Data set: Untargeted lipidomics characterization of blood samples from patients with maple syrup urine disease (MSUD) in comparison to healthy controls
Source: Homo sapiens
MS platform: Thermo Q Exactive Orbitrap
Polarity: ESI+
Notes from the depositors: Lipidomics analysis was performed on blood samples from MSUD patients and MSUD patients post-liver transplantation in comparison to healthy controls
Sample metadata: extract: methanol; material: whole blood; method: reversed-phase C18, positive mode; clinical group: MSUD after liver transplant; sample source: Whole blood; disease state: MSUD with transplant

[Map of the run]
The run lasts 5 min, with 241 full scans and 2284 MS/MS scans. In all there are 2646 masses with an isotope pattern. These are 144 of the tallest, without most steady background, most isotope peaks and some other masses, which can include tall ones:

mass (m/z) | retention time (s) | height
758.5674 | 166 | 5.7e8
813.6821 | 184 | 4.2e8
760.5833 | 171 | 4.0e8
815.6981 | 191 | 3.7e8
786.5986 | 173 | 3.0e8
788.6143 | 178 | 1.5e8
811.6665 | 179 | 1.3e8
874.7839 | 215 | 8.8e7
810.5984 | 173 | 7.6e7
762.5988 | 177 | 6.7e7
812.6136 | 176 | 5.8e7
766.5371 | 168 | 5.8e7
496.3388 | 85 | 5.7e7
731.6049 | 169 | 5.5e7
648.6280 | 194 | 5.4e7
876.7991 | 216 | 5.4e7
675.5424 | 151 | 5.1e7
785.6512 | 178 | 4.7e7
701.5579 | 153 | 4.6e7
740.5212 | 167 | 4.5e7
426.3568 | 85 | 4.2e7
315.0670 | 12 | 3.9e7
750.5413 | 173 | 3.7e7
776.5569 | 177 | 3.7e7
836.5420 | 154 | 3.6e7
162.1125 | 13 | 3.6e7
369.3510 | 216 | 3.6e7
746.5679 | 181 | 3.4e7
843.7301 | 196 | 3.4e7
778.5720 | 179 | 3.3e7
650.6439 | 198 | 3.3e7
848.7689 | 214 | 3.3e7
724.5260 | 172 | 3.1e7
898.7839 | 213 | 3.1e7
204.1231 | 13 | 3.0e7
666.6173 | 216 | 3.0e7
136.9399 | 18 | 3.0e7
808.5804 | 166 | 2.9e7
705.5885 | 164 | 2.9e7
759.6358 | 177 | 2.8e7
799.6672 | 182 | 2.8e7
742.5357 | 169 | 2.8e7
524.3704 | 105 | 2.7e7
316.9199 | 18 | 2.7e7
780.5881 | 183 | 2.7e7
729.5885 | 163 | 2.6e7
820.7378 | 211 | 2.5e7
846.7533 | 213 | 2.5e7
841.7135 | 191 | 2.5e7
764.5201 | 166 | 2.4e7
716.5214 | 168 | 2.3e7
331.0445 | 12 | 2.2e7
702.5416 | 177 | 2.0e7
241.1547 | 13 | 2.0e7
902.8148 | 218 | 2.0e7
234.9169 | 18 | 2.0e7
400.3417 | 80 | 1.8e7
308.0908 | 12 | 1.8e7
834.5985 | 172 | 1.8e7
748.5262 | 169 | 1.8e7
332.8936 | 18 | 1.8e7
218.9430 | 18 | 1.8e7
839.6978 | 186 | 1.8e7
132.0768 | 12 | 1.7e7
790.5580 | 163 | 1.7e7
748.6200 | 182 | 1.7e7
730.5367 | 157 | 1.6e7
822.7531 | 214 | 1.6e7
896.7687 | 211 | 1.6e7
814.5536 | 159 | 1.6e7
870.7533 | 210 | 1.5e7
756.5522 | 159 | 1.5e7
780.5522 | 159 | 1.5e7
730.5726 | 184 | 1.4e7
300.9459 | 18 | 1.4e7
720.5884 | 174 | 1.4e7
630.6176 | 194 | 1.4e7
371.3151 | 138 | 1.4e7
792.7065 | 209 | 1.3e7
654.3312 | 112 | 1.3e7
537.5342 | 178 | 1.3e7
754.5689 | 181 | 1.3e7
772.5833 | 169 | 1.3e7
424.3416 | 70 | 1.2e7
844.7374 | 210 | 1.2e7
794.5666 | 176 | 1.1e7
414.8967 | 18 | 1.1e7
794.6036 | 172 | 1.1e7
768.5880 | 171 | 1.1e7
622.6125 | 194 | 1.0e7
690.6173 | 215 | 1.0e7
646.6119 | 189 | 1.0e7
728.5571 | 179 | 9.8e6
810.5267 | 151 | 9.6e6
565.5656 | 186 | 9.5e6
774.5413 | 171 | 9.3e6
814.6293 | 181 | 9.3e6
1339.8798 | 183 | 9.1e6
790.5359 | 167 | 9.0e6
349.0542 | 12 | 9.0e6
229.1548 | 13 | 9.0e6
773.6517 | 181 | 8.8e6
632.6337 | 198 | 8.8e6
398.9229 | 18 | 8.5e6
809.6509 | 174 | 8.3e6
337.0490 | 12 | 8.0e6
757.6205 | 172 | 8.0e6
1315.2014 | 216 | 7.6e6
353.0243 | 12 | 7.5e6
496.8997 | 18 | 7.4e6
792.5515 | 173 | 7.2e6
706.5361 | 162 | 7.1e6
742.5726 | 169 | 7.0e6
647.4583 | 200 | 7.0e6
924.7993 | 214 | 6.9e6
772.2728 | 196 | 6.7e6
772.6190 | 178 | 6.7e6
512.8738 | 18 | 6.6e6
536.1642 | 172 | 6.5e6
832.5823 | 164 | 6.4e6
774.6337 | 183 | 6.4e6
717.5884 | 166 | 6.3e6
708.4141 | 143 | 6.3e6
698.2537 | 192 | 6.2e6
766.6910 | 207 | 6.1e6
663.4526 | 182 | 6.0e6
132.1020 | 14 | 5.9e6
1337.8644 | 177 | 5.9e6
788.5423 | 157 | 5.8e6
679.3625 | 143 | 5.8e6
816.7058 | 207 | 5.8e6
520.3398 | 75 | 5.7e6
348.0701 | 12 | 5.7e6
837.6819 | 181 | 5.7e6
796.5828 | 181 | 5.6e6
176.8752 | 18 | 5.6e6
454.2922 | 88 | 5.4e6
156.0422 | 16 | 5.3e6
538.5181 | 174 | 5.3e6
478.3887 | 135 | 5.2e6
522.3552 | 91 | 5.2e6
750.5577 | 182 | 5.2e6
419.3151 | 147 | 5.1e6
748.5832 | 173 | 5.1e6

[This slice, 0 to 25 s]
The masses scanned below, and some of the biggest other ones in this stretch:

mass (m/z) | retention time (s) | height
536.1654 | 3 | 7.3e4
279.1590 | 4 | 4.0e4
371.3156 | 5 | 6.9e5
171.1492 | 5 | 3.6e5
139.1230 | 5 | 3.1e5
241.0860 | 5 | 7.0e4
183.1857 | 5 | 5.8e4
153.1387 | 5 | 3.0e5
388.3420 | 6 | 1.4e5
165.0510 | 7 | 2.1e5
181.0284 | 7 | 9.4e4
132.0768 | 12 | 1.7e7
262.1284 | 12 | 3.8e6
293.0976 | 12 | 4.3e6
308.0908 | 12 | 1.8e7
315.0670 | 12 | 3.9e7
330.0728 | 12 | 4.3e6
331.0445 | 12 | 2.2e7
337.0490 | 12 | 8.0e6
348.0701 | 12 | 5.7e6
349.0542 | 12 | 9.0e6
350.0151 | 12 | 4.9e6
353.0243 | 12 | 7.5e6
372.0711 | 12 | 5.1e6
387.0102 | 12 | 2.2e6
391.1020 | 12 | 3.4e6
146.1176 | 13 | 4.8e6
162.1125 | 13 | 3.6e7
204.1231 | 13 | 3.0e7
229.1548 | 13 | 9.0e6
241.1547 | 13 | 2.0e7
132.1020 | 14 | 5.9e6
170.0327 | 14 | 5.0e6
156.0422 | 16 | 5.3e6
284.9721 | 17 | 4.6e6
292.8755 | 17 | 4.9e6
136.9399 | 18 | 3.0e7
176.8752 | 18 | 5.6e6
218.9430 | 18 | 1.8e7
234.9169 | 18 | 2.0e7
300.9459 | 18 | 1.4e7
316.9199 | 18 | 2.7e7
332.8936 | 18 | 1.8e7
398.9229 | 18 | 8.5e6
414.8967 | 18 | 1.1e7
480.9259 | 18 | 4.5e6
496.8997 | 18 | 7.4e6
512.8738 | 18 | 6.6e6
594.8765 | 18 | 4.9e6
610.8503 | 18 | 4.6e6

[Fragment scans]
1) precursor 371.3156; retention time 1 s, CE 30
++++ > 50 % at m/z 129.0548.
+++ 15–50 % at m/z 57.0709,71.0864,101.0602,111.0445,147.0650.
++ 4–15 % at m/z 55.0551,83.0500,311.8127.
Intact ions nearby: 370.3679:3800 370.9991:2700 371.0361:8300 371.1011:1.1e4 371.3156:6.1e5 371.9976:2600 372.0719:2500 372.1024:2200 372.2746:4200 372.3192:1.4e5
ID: Putatively Di(2-ethylhexyl) adipate (C22H42O4, [M+H]+): CCCCC(CC)COC(=O)CCCCC(=O)OCC(CC)CCCC No standard was run, so an isomer is possible. Belongs to Lipids and lipid-like molecules / Fatty Acyls.
Peak formulas, by exact mass: 55.0551 C4H7+ | 57.0709 C4H9+ (piece *CCCC) | 71.0864 C5H11+ | 83.0500 C5H7O+ | 101.0602 C5H9O2+ | 111.0445 C6H7O2+ | 129.0548 C6H9O3+ | 147.0650 C6H11O4+

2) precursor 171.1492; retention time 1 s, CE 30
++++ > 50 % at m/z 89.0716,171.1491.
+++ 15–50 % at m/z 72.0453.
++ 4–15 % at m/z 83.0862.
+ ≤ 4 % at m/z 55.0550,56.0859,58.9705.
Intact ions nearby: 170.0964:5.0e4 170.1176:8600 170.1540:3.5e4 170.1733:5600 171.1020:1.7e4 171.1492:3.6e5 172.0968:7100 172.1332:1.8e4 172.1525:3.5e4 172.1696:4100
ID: Likely formula C9H18N2O ([M+H]+, ion C9H19N2O+).
Peak formulas, by exact mass: 72.0453 C3H6NO+ (loss of C6H13N) | 83.0862 C6H11+ (loss of C3H8N2O) | 89.0716 C3H9N2O+ (loss of C6H10) | 171.1491 precursor
Possible structures for C9H18N2O [M+H]+ (probability): 28% 3-Cyclohexyl-1,1-dimethylurea, CN(C)C(=O)NC1CCCCC1 | 72% something else

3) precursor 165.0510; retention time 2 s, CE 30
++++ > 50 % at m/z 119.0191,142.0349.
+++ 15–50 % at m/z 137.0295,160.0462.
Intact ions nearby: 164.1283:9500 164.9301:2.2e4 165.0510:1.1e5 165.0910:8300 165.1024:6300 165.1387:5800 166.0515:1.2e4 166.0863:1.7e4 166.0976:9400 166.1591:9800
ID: Reads as magnesium adduct ion (MgC6H9N2O2+).

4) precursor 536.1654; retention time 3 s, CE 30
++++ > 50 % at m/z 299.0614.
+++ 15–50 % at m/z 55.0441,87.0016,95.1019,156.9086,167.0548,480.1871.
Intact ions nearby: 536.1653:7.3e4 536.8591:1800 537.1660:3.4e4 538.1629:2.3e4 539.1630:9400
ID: Likely siloxane background ion. This scan alone may not settle the call.

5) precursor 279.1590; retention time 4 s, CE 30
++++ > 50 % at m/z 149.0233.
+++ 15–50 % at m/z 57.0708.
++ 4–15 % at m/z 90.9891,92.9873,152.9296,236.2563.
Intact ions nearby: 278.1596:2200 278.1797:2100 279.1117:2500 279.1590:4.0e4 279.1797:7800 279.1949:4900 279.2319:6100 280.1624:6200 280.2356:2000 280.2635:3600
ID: Tentatively Diisobutyl phthalate, CC(C)COC(=O)c1ccccc1C(=O)OCC(C)C or a related isomer (C16H22O4, [M+H]+). Likely class: Benzene and substituted derivatives.
Peak formulas, by exact mass: 57.0708 C4H9+ | 149.0233 C8H5O3+

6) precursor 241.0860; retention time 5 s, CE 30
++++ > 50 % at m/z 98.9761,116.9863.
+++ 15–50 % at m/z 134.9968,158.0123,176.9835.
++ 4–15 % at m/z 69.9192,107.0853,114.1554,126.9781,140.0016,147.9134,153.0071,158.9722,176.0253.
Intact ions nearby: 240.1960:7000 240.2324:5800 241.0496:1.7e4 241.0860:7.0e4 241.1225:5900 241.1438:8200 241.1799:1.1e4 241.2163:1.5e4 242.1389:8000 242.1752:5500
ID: Reads as calcium adduct ion (CaC9H17N2O3+). The spectrum may be mixed.

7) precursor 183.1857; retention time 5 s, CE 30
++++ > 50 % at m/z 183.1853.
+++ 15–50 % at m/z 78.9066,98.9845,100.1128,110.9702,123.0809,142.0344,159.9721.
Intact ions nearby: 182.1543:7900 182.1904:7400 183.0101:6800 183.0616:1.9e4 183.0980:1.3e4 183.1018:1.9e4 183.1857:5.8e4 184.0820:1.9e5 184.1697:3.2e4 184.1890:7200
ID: Tentative composition C11H23N2+. This scan alone may not settle the call. Much of the strong signal is not assigned to this ion. The spectrum may be mixed.

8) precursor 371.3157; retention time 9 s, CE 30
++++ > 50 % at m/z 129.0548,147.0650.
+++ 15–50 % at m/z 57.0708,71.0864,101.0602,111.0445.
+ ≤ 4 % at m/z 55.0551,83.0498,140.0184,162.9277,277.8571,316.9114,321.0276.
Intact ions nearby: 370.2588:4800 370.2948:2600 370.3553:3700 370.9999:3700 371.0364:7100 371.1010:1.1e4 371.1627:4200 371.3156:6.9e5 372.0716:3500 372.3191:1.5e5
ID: C22H42O4, seen as [M+H]+. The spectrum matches Di(2-ethylhexyl) adipate, C(CCC(=O)OCC(CC)CCCC)CC(=O)OCC(CC)CCCC (MSI level 2). Class: Lipids and lipid-like molecules > Fatty Acyls.
Peak formulas, by exact mass: 55.0551 C4H7+ | 57.0708 C4H9+ (piece *CCCC) | 71.0864 C5H11+ | 83.0498 C5H7O+ | 101.0602 C5H9O2+ | 111.0445 C6H7O2+ | 129.0548 C6H9O3+ | 147.0650 C6H11O4+

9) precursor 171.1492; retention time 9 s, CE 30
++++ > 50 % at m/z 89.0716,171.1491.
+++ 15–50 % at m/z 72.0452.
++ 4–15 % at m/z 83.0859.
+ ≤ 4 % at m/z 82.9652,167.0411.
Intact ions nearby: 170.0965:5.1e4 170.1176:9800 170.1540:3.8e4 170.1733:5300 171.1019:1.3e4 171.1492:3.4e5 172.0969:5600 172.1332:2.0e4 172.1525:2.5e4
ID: Likely formula C9H18N2O ([M+H]+, ion C9H19N2O+).
Peak formulas, by exact mass: 72.0452 C3H6NO+ (loss of C6H13N) | 83.0859 C6H11+ (loss of C3H8N2O) | 89.0716 C3H9N2O+ (loss of C6H10) | 171.1491 precursor
Possible structures for C9H18N2O [M+H]+ (probability): 28% 3-Cyclohexyl-1,1-dimethylurea, CN(C)C(=O)NC1CCCCC1 | 72% something else

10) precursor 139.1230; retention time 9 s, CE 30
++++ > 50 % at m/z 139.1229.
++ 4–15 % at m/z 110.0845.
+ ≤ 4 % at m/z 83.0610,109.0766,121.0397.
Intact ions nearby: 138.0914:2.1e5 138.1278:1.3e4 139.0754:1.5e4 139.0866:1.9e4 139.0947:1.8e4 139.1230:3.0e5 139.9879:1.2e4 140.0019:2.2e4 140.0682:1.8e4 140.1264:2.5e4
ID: Likely formula C8H14N2 ([M+H]+, ion C8H15N2+).
Peak formulas, by exact mass: 83.0610 C4H7N2+ (loss of C4H8) | 109.0766 C6H9N2+ (loss of C2H6) | 139.1229 precursor

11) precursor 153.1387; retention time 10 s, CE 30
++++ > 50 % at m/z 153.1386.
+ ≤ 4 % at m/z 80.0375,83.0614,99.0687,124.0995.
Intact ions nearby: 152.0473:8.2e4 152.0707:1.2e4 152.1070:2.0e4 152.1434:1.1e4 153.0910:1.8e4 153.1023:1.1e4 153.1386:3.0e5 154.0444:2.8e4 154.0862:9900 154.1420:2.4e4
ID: Ion formula C9H17N2+; adduct and structure open.
Peak formulas, by exact mass: 83.0614 C4H7N2+ (loss of C5H10) | 153.1386 precursor

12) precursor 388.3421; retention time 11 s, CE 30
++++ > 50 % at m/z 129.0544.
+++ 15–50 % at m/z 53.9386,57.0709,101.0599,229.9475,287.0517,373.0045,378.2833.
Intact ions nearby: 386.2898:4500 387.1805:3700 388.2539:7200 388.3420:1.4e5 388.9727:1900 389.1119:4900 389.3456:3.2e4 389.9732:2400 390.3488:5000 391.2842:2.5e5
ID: Likely formula C22H42O4 ([M+NH4]+, ion C22H46NO4+). Likely class: Fatty Acyls.
Peak formulas, by exact mass: 57.0709 C4H9+ | 101.0599 C5H9O2+ | 129.0544 C6H9O3+

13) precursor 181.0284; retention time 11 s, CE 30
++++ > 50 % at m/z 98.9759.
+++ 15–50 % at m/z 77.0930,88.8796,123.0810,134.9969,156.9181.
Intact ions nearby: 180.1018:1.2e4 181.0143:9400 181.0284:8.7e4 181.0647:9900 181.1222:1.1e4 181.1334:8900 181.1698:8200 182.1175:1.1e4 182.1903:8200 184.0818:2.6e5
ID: Likely inorganic or metal-containing ion. This scan alone may not settle the call.

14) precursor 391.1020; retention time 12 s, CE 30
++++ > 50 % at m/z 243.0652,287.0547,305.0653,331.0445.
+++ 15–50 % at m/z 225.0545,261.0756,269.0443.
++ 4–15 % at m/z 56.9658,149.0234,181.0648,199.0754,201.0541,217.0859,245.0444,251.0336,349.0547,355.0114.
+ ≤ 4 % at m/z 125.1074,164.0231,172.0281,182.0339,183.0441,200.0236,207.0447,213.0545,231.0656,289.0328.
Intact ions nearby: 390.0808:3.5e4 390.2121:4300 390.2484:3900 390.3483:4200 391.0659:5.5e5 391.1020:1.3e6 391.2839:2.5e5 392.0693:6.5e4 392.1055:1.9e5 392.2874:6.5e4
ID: Formula candidates: C13H20N4O8P+, score 0.17.

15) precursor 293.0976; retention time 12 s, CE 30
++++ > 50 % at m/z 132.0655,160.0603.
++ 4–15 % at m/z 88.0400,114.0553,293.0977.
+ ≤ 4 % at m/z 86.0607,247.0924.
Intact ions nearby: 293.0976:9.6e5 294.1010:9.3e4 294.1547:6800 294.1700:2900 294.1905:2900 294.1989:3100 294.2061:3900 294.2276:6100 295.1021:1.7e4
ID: Neutral formula C10H16N2O8 ([M+H]+); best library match EDTA, SMILES OC(=O)CN(CCN(CC(=O)O)CC(=O)O)CC(=O)O. No standard was run, so an isomer is possible. Belongs to Organic acids and derivatives > Carboxylic acids and derivatives.
Peak formulas, by exact mass: 86.0607 C4H8NO+ | 88.0400 C3H6NO2+ | 114.0553 C5H8NO2+ | 132.0655 C5H10NO3+ | 160.0603 C6H10NO4+ (piece *CCN(CC(=O)O)CC(=O)O) | 247.0924 C9H15N2O6+ (loss of CH2O2) | 293.0977 precursor

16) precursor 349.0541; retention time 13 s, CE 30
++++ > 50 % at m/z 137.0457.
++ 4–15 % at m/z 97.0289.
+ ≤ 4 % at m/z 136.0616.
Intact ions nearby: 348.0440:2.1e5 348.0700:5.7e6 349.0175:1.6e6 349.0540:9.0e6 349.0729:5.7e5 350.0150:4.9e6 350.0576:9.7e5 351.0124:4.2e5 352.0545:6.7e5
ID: Tentatively Inosine-5'-monophosphate, O=c1nc[nH]c2c1ncn2C1OC(COP(=O)(O)O)C(O)C1O (C10H13N4O8P, [M+H]+). Likely class: Purine nucleotides.
Peak formulas, by exact mass: 97.0289 C5H5O2+
Possible structures for C10H13N4O8P [M+H]+ (probability): 68% Inosine-5'-monophosphate, O=c1nc[nH]c2c1ncn2C1OC(COP(=O)(O)O)C(O)C1O | 32% something else

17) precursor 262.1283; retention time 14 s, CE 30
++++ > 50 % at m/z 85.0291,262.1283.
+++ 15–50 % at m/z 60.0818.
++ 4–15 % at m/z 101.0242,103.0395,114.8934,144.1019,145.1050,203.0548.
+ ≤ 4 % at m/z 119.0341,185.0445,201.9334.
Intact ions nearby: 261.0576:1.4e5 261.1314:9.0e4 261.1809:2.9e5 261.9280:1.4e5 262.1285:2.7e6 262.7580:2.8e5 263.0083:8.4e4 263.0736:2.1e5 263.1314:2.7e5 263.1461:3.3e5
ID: C11H19NO6, seen as [M+H]+: CAR 4:1;O2. Belongs to acylcarnitine.
Peak formulas, by exact mass: 60.0818 C3H10N+ | 85.0291 C4H5O2+ | 101.0242 C4H5O3+ | 103.0395 C4H7O3+ | 144.1019 C7H14NO2+ | 185.0445 C8H9O5+ | 262.1283 precursor

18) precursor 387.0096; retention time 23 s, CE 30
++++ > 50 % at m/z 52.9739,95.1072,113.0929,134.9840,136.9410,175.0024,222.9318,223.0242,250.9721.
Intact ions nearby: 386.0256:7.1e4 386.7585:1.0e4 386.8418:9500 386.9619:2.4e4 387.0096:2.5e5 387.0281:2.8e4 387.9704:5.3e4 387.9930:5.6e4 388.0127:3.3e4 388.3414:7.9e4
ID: Comes out with scan 16, and together they fit one molecule, C10H13N4O8P, as [M+H]+ there and [M+K]+ here. Tentatively Inosine-5'-monophosphate, O=c1nc[nH]c2c1ncn2C1OC(COP(=O)(O)O)C(O)C1O (C10H13N4O8P, [M+K]+). Likely class: Purine nucleotides.
Possible structures for C10H13N4O8P [M+K]+ (probability): 64% Inosine-5'-monophosphate, O=c1nc[nH]c2c1ncn2C1OC(COP(=O)(O)O)C(O)C1O | 3% Inosine 2'-phosphate, O=c1nc[nH]c2c1ncn2C1OC(CO)C(O)C1OP(=O)(O)O | 33% something else

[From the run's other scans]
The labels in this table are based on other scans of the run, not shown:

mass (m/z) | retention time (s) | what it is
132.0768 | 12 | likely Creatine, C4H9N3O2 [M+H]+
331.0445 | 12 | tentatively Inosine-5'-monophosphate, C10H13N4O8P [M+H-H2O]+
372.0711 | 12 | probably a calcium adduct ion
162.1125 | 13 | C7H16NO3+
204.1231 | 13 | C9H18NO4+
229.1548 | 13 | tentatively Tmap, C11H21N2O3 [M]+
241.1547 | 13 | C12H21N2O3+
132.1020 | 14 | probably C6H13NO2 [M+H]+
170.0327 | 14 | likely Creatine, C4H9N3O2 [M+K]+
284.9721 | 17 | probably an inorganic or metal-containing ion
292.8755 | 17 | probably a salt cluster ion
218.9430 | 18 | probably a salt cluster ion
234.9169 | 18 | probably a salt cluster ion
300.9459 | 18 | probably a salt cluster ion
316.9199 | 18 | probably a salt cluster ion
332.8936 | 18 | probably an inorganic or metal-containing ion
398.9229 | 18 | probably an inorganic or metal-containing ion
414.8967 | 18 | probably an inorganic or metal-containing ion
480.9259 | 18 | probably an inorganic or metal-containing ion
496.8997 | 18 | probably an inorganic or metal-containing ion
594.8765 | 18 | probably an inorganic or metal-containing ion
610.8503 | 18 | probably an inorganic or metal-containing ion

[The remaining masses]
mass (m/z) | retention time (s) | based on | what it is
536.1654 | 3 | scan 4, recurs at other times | probably a siloxane background ion (perhaps background, or a peak's tail)
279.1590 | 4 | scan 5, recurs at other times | tentatively Diisobutyl phthalate or an isomer, C16H22O4 [M+H]+, usually a lab contaminant (perhaps background, or a peak's tail)
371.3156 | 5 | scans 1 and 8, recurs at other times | putatively Di(2-ethylhexyl) adipate, C22H42O4 [M+H]+, usually a lab contaminant (perhaps background, or a peak's tail)
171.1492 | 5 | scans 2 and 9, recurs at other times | probably C9H18N2O [M+H]+ (perhaps background, or a peak's tail)
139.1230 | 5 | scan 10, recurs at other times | probably C8H14N2 [M+H]+ (perhaps background, or a peak's tail)
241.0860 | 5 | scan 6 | probably a calcium adduct ion
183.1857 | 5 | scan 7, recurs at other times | tentatively C11H23N2+ (the spectrum may be mixed) (perhaps background, or a peak's tail)
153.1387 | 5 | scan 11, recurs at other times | C9H17N2+ (perhaps background, or a peak's tail)
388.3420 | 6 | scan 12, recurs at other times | probably C22H42O4 [M+NH4]+ (perhaps background, or a peak's tail)
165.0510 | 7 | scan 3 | probably a magnesium adduct ion
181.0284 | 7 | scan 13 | probably an inorganic or metal-containing ion
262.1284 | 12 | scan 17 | putatively CAR 4:1;O2, C11H19NO6 [M+H]+
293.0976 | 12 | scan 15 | putatively EDTA, C10H16N2O8 [M+H]+, usually a lab contaminant
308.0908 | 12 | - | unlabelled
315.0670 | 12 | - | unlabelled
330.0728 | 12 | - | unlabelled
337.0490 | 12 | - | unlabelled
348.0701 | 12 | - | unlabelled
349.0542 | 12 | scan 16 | tentatively Inosine-5'-monophosphate, C10H13N4O8P [M+H]+
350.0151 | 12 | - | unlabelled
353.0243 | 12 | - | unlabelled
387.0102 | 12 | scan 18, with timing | probably [M+K]+ of the molecule that gives 349.0542 (tentatively Inosine-5'-monophosphate)
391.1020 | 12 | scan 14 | unlabelled
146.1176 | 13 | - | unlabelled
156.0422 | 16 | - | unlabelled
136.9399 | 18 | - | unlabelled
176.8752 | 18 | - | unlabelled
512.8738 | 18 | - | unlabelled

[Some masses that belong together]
- At 12 s, 2 masses probably come from one molecule, tentatively Inosine-5'-monophosphate (C10H13N4O8P): 349.0542 [M+H]+ and 387.0102 [M+K]+.